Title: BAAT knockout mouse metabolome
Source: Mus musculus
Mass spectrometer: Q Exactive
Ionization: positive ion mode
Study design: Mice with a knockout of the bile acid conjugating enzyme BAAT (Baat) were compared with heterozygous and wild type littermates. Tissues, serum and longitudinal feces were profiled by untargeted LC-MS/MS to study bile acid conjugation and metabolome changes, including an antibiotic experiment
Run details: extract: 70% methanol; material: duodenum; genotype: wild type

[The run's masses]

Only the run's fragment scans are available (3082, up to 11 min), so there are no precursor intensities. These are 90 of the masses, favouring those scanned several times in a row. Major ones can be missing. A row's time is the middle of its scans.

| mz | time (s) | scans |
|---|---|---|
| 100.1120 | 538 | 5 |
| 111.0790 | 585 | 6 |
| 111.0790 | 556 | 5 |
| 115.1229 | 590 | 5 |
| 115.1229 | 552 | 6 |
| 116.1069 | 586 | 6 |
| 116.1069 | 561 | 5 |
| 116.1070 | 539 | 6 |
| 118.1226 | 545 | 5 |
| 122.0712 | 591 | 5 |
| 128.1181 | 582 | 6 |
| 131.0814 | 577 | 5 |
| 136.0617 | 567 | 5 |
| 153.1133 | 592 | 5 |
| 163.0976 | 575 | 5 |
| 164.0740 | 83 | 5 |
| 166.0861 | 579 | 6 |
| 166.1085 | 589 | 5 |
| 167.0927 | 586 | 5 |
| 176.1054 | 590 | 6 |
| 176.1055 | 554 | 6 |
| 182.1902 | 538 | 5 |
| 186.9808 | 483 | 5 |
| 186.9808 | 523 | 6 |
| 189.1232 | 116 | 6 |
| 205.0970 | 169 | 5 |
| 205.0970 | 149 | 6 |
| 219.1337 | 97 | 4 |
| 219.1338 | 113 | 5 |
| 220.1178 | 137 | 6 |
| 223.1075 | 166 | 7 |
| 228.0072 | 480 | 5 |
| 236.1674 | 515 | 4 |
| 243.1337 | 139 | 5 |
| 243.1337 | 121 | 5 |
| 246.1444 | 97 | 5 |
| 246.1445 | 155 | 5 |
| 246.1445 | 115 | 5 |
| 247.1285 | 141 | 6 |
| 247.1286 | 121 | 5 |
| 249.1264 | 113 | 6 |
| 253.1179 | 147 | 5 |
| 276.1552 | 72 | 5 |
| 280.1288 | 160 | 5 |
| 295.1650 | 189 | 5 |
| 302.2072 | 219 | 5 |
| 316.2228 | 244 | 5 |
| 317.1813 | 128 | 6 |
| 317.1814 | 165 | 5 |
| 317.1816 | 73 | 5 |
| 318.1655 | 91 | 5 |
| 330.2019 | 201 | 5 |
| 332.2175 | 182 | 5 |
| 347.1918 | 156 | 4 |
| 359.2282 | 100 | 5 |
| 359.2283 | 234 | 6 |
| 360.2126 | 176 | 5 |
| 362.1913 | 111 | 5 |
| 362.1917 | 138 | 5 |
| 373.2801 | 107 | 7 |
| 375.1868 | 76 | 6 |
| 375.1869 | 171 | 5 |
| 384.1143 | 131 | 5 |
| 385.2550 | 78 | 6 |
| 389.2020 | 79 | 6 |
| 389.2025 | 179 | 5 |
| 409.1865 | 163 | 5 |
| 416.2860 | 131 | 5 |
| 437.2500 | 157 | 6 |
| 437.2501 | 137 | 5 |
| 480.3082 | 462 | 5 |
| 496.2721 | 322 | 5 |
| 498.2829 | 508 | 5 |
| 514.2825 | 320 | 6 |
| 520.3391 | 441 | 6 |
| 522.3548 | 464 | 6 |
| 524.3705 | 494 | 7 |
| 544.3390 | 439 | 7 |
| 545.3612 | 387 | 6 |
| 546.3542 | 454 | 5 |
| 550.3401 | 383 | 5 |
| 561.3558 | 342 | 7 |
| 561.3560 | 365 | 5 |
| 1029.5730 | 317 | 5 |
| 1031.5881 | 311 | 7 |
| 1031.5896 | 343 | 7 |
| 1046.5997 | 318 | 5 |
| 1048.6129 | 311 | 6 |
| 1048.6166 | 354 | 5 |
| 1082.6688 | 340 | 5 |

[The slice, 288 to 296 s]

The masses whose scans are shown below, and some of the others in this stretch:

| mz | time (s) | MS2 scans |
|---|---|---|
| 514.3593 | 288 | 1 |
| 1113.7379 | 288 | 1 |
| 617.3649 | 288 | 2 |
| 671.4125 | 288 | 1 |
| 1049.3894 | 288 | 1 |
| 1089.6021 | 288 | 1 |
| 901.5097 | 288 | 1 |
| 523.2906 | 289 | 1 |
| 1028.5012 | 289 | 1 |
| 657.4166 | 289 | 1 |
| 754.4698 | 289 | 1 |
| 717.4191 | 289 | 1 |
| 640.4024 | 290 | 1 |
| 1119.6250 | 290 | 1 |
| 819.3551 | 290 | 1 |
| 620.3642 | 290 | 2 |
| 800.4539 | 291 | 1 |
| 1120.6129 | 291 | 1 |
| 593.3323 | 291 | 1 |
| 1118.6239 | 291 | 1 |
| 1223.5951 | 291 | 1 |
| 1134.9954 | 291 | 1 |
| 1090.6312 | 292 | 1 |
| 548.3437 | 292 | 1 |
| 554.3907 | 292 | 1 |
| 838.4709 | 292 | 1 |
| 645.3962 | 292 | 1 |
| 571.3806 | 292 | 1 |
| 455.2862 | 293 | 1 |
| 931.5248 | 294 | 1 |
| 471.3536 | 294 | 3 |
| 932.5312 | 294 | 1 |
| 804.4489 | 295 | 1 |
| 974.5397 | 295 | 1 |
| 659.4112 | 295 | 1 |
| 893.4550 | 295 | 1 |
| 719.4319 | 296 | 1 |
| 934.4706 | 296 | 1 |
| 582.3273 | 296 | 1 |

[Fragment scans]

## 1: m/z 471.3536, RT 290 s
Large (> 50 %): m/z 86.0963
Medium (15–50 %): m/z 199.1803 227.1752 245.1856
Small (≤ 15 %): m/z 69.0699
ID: Ion C24H47N4O5+, likely [M+H]+ of C24H46N4O5; structure open.
Fragment ions: 245.1856 C12H25N2O3+; 227.1752 C12H23N2O2+; 199.1803 C11H23N2O+; 86.0963 C5H12N+; 69.0699 C5H9+

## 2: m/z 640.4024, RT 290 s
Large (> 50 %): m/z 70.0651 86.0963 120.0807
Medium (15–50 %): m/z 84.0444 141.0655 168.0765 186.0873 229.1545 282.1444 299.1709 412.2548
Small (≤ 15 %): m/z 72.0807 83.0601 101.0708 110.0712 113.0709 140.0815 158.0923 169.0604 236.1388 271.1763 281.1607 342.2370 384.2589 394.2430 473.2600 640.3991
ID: Ion C30H54N7O8+, likely [M+H]+ of C30H53N7O8; structure open.
Fragment ions: 640.3991 C30H54N7O8+ precursor; 473.2600 C21H37N4O8+; 412.2548 C19H34N5O5+; 282.1444 C13H20N3O4+; 281.1607 C13H21N4O3+; 271.1763 C12H23N4O3+; 236.1388 C12H18N3O2+; 229.1545 C11H21N2O3+; 186.0873 C7H12N3O3+; 169.0604 C7H9N2O3+; 168.0765 C7H10N3O2+; 158.0923 C6H12N3O2+; 141.0655 C6H9N2O2+; 140.0815 C6H10N3O+; 120.0807 C8H10N+; 113.0709 C5H9N2O+; 110.0712 C5H8N3+; 101.0708 C4H9N2O+; 86.0963 C5H12N+; 84.0444 C4H6NO+; 83.0601 C4H7N2+; 72.0807 C4H10N+; 70.0651 C4H8N+

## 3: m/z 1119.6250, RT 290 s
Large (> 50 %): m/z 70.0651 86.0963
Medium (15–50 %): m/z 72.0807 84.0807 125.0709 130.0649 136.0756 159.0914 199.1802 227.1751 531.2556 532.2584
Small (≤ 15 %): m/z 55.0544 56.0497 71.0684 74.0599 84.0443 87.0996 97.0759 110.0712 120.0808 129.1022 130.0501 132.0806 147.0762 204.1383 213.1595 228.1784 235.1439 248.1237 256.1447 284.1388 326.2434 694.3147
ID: Tentative composition C56H84N11O13+. The selected precursor is its M+1 isotope peak.

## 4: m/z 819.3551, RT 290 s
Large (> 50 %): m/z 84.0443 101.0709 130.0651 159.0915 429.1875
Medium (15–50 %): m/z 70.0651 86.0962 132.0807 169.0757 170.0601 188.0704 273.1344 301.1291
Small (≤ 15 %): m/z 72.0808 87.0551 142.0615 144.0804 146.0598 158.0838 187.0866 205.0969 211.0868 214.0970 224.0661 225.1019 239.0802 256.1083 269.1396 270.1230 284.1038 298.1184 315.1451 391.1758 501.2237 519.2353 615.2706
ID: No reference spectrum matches. No confident formula. Fragments with one fitting formula: 159.0915 C10H11N2+, 144.0804 C10H10N+, 132.0807 C9H10N+, 130.0651 C9H8N+, 101.0709 C4H9N2O+, 87.0551 C3H7N2O+, 86.0962 C5H12N+, 84.0443 C4H6NO+, 72.0808 C4H10N+, 70.0651 C4H8N+. Often a marker: 159.0915 (tryptophan immonium), 130.0651 (indole methylene), 86.0962 (leucine or isoleucine immonium); isomers are possible.

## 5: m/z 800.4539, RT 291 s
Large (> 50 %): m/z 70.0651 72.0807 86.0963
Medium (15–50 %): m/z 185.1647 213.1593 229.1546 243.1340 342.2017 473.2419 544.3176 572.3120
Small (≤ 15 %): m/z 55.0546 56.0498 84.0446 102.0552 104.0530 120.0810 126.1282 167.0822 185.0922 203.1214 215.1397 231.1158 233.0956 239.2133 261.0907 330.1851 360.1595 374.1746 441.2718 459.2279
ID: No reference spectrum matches. No confident formula. Fragments with one fitting formula: 120.0810 C8H10N+, 102.0552 C4H8NO2+, 86.0963 C5H12N+, 84.0446 C4H6NO+, 72.0807 C4H10N+, 70.0651 C4H8N+, 56.0498 C3H6N+, 55.0546 C4H7+. Often a marker: 86.0963 (leucine or isoleucine immonium), 70.0651 (proline immonium); isomers are possible.

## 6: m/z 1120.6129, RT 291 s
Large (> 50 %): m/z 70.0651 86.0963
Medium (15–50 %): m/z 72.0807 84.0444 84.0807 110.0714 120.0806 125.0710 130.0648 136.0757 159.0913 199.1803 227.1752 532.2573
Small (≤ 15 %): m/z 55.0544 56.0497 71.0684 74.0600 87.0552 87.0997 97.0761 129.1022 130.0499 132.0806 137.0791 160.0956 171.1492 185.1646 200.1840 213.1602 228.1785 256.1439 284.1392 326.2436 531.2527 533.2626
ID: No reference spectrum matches. No confident formula. Fragments with one fitting formula: 171.1492 C9H19N2O+, 159.0913 C10H11N2+, 136.0757 C8H10NO+, 132.0806 C9H10N+, 130.0648 C9H8N+, 130.0499 C5H8NO3+, 129.1022 C6H13N2O+, 125.0710 C6H9N2O+, 120.0806 C8H10N+, 110.0714 C5H8N3+, 86.0963 C5H12N+, 84.0807 C5H10N+, 84.0444 C4H6NO+, 74.0600 C3H8NO+, 72.0807 C4H10N+, 70.0651 C4H8N+, 56.0497 C3H6N+, 55.0544 C4H7+. Often a marker: 159.0913 (tryptophan immonium), 136.0757 (tyrosine immonium), 130.0648 (indole methylene); isomers are possible.

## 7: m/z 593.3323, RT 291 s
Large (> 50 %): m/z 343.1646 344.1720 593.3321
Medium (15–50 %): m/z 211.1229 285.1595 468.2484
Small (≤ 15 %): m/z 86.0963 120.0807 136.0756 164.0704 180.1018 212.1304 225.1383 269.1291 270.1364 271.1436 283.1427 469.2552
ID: Ion C33H45N4O6+, likely [M+H]+ of C33H44N4O6; structure open. Likely class: Tetrapyrroles and derivatives.
Ranked candidates for C33H44N4O6 [M+H]+: CCC1=C(C)C(CC2=NC(=Cc3[nH]c(CC4NC(=O)C(C)C4CC)c(C)c3CCC(=O)O)C(CCC(=O)O)=C2C)NC1=O (in silico): 17%; something else: 83%
Fragment ions: 593.3321 C33H45N4O6+ precursor; 468.2484 C26H34N3O5+; 344.1720 C19H24N2O4+•; 343.1646 C19H23N2O4+; 285.1595 C17H21N2O2+; 271.1436 C16H19N2O2+; 269.1291 C16H17N2O2+; 225.1383 C15H17N2+; 211.1229 C14H15N2+; 180.1018 C10H14NO2+; 164.0704 C9H10NO2+; 136.0756 C8H10NO+; 120.0807 C8H10N+; 86.0963 C5H12N+

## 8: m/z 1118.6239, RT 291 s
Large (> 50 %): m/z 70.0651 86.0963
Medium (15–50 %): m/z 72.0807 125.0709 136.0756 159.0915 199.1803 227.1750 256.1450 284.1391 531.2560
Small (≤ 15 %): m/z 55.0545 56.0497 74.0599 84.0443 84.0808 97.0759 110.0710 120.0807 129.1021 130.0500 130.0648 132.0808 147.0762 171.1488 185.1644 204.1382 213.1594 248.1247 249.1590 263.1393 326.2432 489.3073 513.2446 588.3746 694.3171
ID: Ion C56H84N11O13+, likely [M+H]+ of C56H83N11O13; structure open. Likely class: Polypeptides.
Ranked candidates for C56H83N11O13 [M+H]+: CC(C)CC(N)C(=O)NC(CC(C)C)C(=O)NC(C(=O)NC(C(=O)NC(Cc1ccc(O)cc1)C(=O)N1CCCC1C(=O)NC(Cc1c[nH]c2ccccc12)C(=O)NC(C(=O)NC(CCC(N)=O)C(=O)O)C(C)O)C(C)C)C(C)C (in silico): 16%; something else: 84%
Fragment ions: 326.2432 C17H32N3O3+; 284.1391 C16H18N3O2+; 263.1393 C14H19N2O3+; 256.1450 C15H18N3O+; 249.1590 C14H21N2O2+; 227.1750 C12H23N2O2+; 213.1594 C11H21N2O2+; 204.1382 C13H18NO+; 199.1803 C11H23N2O+; 185.1644 C10H21N2O+; 171.1488 C9H19N2O+; 159.0915 C10H11N2+; 147.0762 C5H11N2O3+; 136.0756 C8H10NO+; 132.0808 C9H10N+; 130.0648 C9H8N+; 130.0500 C5H8NO3+; 129.1021 C6H13N2O+; 125.0709 C6H9N2O+; 120.0807 C8H10N+; 110.0710 C5H8N3+; 97.0759 C5H9N2+; 86.0963 C5H12N+; 84.0808 C5H10N+; 84.0443 C4H6NO+; 74.0599 C3H8NO+; 72.0807 C4H10N+; 70.0651 C4H8N+; 56.0497 C3H6N+; 55.0545 C4H7+

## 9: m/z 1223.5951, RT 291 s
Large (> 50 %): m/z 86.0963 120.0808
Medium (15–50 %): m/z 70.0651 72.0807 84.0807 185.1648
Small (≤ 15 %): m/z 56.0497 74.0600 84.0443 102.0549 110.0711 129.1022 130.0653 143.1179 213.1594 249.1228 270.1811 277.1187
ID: Tentative composition C63H79N14O12+. Another ion of the same compound would help confirm this.
Fragment ions: 270.1811 C13H24N3O3+; 249.1228 C13H17N2O3+; 213.1594 C11H21N2O2+; 185.1648 C10H21N2O+; 143.1179 C7H15N2O+; 130.0653 C9H8N+; 129.1022 C6H13N2O+; 120.0808 C8H10N+; 110.0711 C5H8N3+; 102.0549 C4H8NO2+; 86.0963 C5H12N+; 84.0807 C5H10N+; 84.0443 C4H6NO+; 74.0600 C3H8NO+; 72.0807 C4H10N+; 70.0651 C4H8N+; 56.0497 C3H6N+

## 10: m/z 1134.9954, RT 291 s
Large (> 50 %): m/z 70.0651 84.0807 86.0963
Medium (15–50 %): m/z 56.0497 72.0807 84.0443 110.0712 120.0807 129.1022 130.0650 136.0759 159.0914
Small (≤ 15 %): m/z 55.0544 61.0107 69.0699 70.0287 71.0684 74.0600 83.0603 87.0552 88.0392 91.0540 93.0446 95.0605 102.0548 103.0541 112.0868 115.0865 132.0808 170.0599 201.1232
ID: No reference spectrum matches. No confident formula. Fragments with one fitting formula: 159.0914 C10H11N2+, 136.0759 C8H10NO+, 132.0808 C9H10N+, 130.0650 C9H8N+, 129.1022 C6H13N2O+, 120.0807 C8H10N+, 115.0865 C5H11N2O+, 110.0712 C5H8N3+, 103.0541 C8H7+, 102.0548 C4H8NO2+, 95.0605 C5H7N2+, 93.0446 C5H5N2+, 91.0540 C7H7+, 87.0552 C3H7N2O+, 86.0963 C5H12N+, 84.0807 C5H10N+, 84.0443 C4H6NO+, 83.0603 C4H7N2+, 74.0600 C3H8NO+, 72.0807 C4H10N+, 70.0651 C4H8N+, 69.0699 C5H9+, 56.0497 C3H6N+, 55.0544 C4H7+. Often a marker: 159.0914 (tryptophan immonium), 136.0759 (tyrosine immonium), 130.0650 (indole methylene); isomers are possible.

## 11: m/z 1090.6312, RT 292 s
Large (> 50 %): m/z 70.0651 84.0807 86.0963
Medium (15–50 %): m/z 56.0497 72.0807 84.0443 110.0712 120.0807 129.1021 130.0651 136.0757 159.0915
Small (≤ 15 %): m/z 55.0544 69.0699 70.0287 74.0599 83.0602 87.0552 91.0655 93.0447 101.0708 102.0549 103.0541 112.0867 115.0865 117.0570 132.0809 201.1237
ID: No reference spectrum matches. No confident formula. Fragments with one fitting formula: 159.0915 C10H11N2+, 136.0757 C8H10NO+, 132.0809 C9H10N+, 130.0651 C9H8N+, 129.1021 C6H13N2O+, 120.0807 C8H10N+, 112.0867 C5H10N3+, 110.0712 C5H8N3+, 103.0541 C8H7+, 102.0549 C4H8NO2+, 101.0708 C4H9N2O+, 93.0447 C5H5N2+, 87.0552 C3H7N2O+, 86.0963 C5H12N+, 84.0807 C5H10N+, 84.0443 C4H6NO+, 83.0602 C4H7N2+, 74.0599 C3H8NO+, 72.0807 C4H10N+, 70.0651 C4H8N+, 69.0699 C5H9+, 56.0497 C3H6N+, 55.0544 C4H7+. Often a marker: 159.0915 (tryptophan immonium), 136.0757 (tyrosine immonium), 130.0651 (indole methylene); isomers are possible.

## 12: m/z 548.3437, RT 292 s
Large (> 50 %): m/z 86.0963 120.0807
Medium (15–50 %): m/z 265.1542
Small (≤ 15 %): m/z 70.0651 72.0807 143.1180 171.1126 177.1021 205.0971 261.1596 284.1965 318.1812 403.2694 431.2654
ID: Ion C28H46N5O6+, likely [M+H]+ of C28H45N5O6; structure open. Likely class: Polypeptides.
Fragment ions: 431.2654 C23H35N4O4+; 403.2694 C22H35N4O3+; 318.1812 C17H24N3O3+; 284.1965 C14H26N3O3+; 265.1542 C14H21N2O3+; 261.1596 C15H21N2O2+; 205.0971 C11H13N2O2+; 177.1021 C10H13N2O+; 171.1126 C8H15N2O2+; 143.1180 C7H15N2O+; 120.0807 C8H10N+; 86.0963 C5H12N+; 72.0807 C4H10N+; 70.0651 C4H8N+

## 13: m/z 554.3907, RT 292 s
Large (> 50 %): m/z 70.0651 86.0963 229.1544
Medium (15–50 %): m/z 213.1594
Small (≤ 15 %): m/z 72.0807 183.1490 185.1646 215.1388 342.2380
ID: Ion C28H52N5O6+, likely [M+H]+ of C28H51N5O6; structure open. Likely class: Polypeptides.
Fragment ions: 342.2380 C17H32N3O4+; 229.1544 C11H21N2O3+; 215.1388 C10H19N2O3+; 213.1594 C11H21N2O2+; 185.1646 C10H21N2O+; 183.1490 C10H19N2O+; 86.0963 C5H12N+; 72.0807 C4H10N+; 70.0651 C4H8N+

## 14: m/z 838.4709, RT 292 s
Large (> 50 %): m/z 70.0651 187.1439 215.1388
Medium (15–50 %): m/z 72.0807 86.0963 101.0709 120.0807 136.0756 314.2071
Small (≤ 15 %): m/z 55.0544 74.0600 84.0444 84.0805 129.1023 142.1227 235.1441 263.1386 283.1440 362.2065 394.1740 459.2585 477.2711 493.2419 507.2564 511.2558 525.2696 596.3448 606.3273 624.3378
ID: Ion C43H64N7O10+, likely [M+H]+ of C43H63N7O10; structure open.
Fragment ions: 624.3378 C33H46N5O7+; 596.3448 C32H46N5O6+; 477.2711 C24H37N4O6+; 362.2065 C19H28N3O4+; 314.2071 C15H28N3O4+; 283.1440 C17H19N2O2+; 263.1386 C14H19N2O3+; 235.1441 C13H19N2O2+; 215.1388 C10H19N2O3+; 187.1439 C9H19N2O2+; 142.1227 C8H16NO+; 136.0756 C8H10NO+; 129.1023 C6H13N2O+; 120.0807 C8H10N+; 101.0709 C4H9N2O+; 86.0963 C5H12N+; 84.0805 C5H10N+; 84.0444 C4H6NO+; 74.0600 C3H8NO+; 72.0807 C4H10N+; 70.0651 C4H8N+; 55.0544 C4H7+

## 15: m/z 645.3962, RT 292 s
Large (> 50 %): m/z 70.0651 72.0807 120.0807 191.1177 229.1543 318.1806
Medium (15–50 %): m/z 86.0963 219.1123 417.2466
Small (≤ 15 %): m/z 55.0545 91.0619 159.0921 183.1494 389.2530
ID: Ion C33H53N6O7+, likely [M+H]+ of C33H52N6O7; structure open. Likely class: Polypeptides.
Fragment ions: 318.1806 C17H24N3O3+; 229.1543 C11H21N2O3+; 219.1123 C12H15N2O2+; 191.1177 C11H15N2O+; 183.1494 C10H19N2O+; 159.0921 C10H11N2+; 120.0807 C8H10N+; 86.0963 C5H12N+; 72.0807 C4H10N+; 70.0651 C4H8N+; 55.0545 C4H7+

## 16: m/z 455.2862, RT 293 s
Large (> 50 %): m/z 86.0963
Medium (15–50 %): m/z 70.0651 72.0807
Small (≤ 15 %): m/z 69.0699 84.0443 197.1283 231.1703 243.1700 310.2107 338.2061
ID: The ion is C22H39N4O6+.
Fragment ions: 338.2061 C17H28N3O4+; 243.1700 C12H23N2O3+; 231.1703 C11H23N2O3+; 197.1283 C10H17N2O2+; 86.0963 C5H12N+; 84.0443 C4H6NO+; 72.0807 C4H10N+; 70.0651 C4H8N+; 69.0699 C5H9+

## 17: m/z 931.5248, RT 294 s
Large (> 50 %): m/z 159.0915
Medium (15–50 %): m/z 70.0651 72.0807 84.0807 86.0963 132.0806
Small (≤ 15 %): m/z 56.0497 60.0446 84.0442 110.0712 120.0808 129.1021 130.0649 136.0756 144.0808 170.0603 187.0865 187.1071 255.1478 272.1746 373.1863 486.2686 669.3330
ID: Ion C44H71N10O12+, likely [M+H]+ of C44H70N10O12; structure open.
Ranked candidates for C44H70N10O12 [M+H]+: CC(C)CC(NC(=O)C(CC(C)C)NC(=O)C(CO)NC(=O)CNC(=O)CNC(=O)C(CC(C)C)NC(=O)C(Cc1c[nH]c2ccccc12)NC(=O)C(NC(=O)C(N)CO)C(C)C)C(=O)O: 16%; something else: 84%
Fragment ions: 486.2686 C24H40NO9+; 272.1746 C16H22N3O+; 187.1071 C8H15N2O3+; 187.0865 C11H11N2O+; 170.0603 C11H8NO+; 159.0915 C10H11N2+; 144.0808 C10H10N+; 136.0756 C8H10NO+; 132.0806 C9H10N+; 130.0649 C9H8N+; 129.1021 C6H13N2O+; 120.0808 C8H10N+; 110.0712 C5H8N3+; 86.0963 C5H12N+; 84.0807 C5H10N+; 84.0442 C4H6NO+; 72.0807 C4H10N+; 70.0651 C4H8N+; 60.0446 C2H6NO+; 56.0497 C3H6N+

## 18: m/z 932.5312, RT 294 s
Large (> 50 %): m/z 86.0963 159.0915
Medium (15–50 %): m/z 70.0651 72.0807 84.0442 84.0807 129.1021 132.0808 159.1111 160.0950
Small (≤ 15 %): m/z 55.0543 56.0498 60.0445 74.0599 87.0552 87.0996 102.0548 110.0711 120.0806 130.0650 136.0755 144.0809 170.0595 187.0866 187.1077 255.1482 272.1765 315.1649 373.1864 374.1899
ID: Tentative composition C44H71N10O12+. The selected precursor is its M+1 isotope peak.

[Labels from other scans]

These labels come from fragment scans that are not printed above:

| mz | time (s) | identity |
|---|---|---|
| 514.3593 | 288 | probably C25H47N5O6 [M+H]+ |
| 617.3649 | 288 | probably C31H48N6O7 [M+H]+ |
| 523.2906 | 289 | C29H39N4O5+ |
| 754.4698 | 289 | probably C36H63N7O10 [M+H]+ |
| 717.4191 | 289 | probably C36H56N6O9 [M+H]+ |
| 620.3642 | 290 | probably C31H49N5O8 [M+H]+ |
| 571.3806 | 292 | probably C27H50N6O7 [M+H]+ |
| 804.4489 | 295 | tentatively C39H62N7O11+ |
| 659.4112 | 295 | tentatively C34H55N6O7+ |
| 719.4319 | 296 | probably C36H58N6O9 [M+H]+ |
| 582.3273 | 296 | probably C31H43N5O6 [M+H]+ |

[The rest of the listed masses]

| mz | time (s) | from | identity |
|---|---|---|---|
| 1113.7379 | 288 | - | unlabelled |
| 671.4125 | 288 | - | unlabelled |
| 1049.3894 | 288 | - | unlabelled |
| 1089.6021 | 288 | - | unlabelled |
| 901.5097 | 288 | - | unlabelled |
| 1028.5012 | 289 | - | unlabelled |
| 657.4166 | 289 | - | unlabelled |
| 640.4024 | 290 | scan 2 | probably C30H53N7O8 [M+H]+ |
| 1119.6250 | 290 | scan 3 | perhaps an isotope peak of C56H84N11O13+ |
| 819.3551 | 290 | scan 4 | unlabelled |
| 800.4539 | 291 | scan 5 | unlabelled |
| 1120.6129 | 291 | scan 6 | unlabelled |
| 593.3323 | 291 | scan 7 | probably C33H44N4O6 [M+H]+ |
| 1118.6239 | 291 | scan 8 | probably C56H83N11O13 [M+H]+ |
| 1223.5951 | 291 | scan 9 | tentatively C63H79N14O12+ |
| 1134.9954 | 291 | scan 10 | unlabelled |
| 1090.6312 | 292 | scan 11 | unlabelled |
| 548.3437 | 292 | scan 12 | probably C28H45N5O6 [M+H]+ |
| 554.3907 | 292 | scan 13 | probably C28H51N5O6 [M+H]+ |
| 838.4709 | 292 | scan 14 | probably C43H63N7O10 [M+H]+ |
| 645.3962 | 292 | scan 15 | probably C33H52N6O7 [M+H]+ |
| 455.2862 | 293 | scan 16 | C22H39N4O6+ |
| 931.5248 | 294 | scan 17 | probably C44H70N10O12 [M+H]+ |
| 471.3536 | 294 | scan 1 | probably C24H46N4O5 [M+H]+ |
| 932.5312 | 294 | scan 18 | perhaps an isotope peak of C44H71N10O12+ |
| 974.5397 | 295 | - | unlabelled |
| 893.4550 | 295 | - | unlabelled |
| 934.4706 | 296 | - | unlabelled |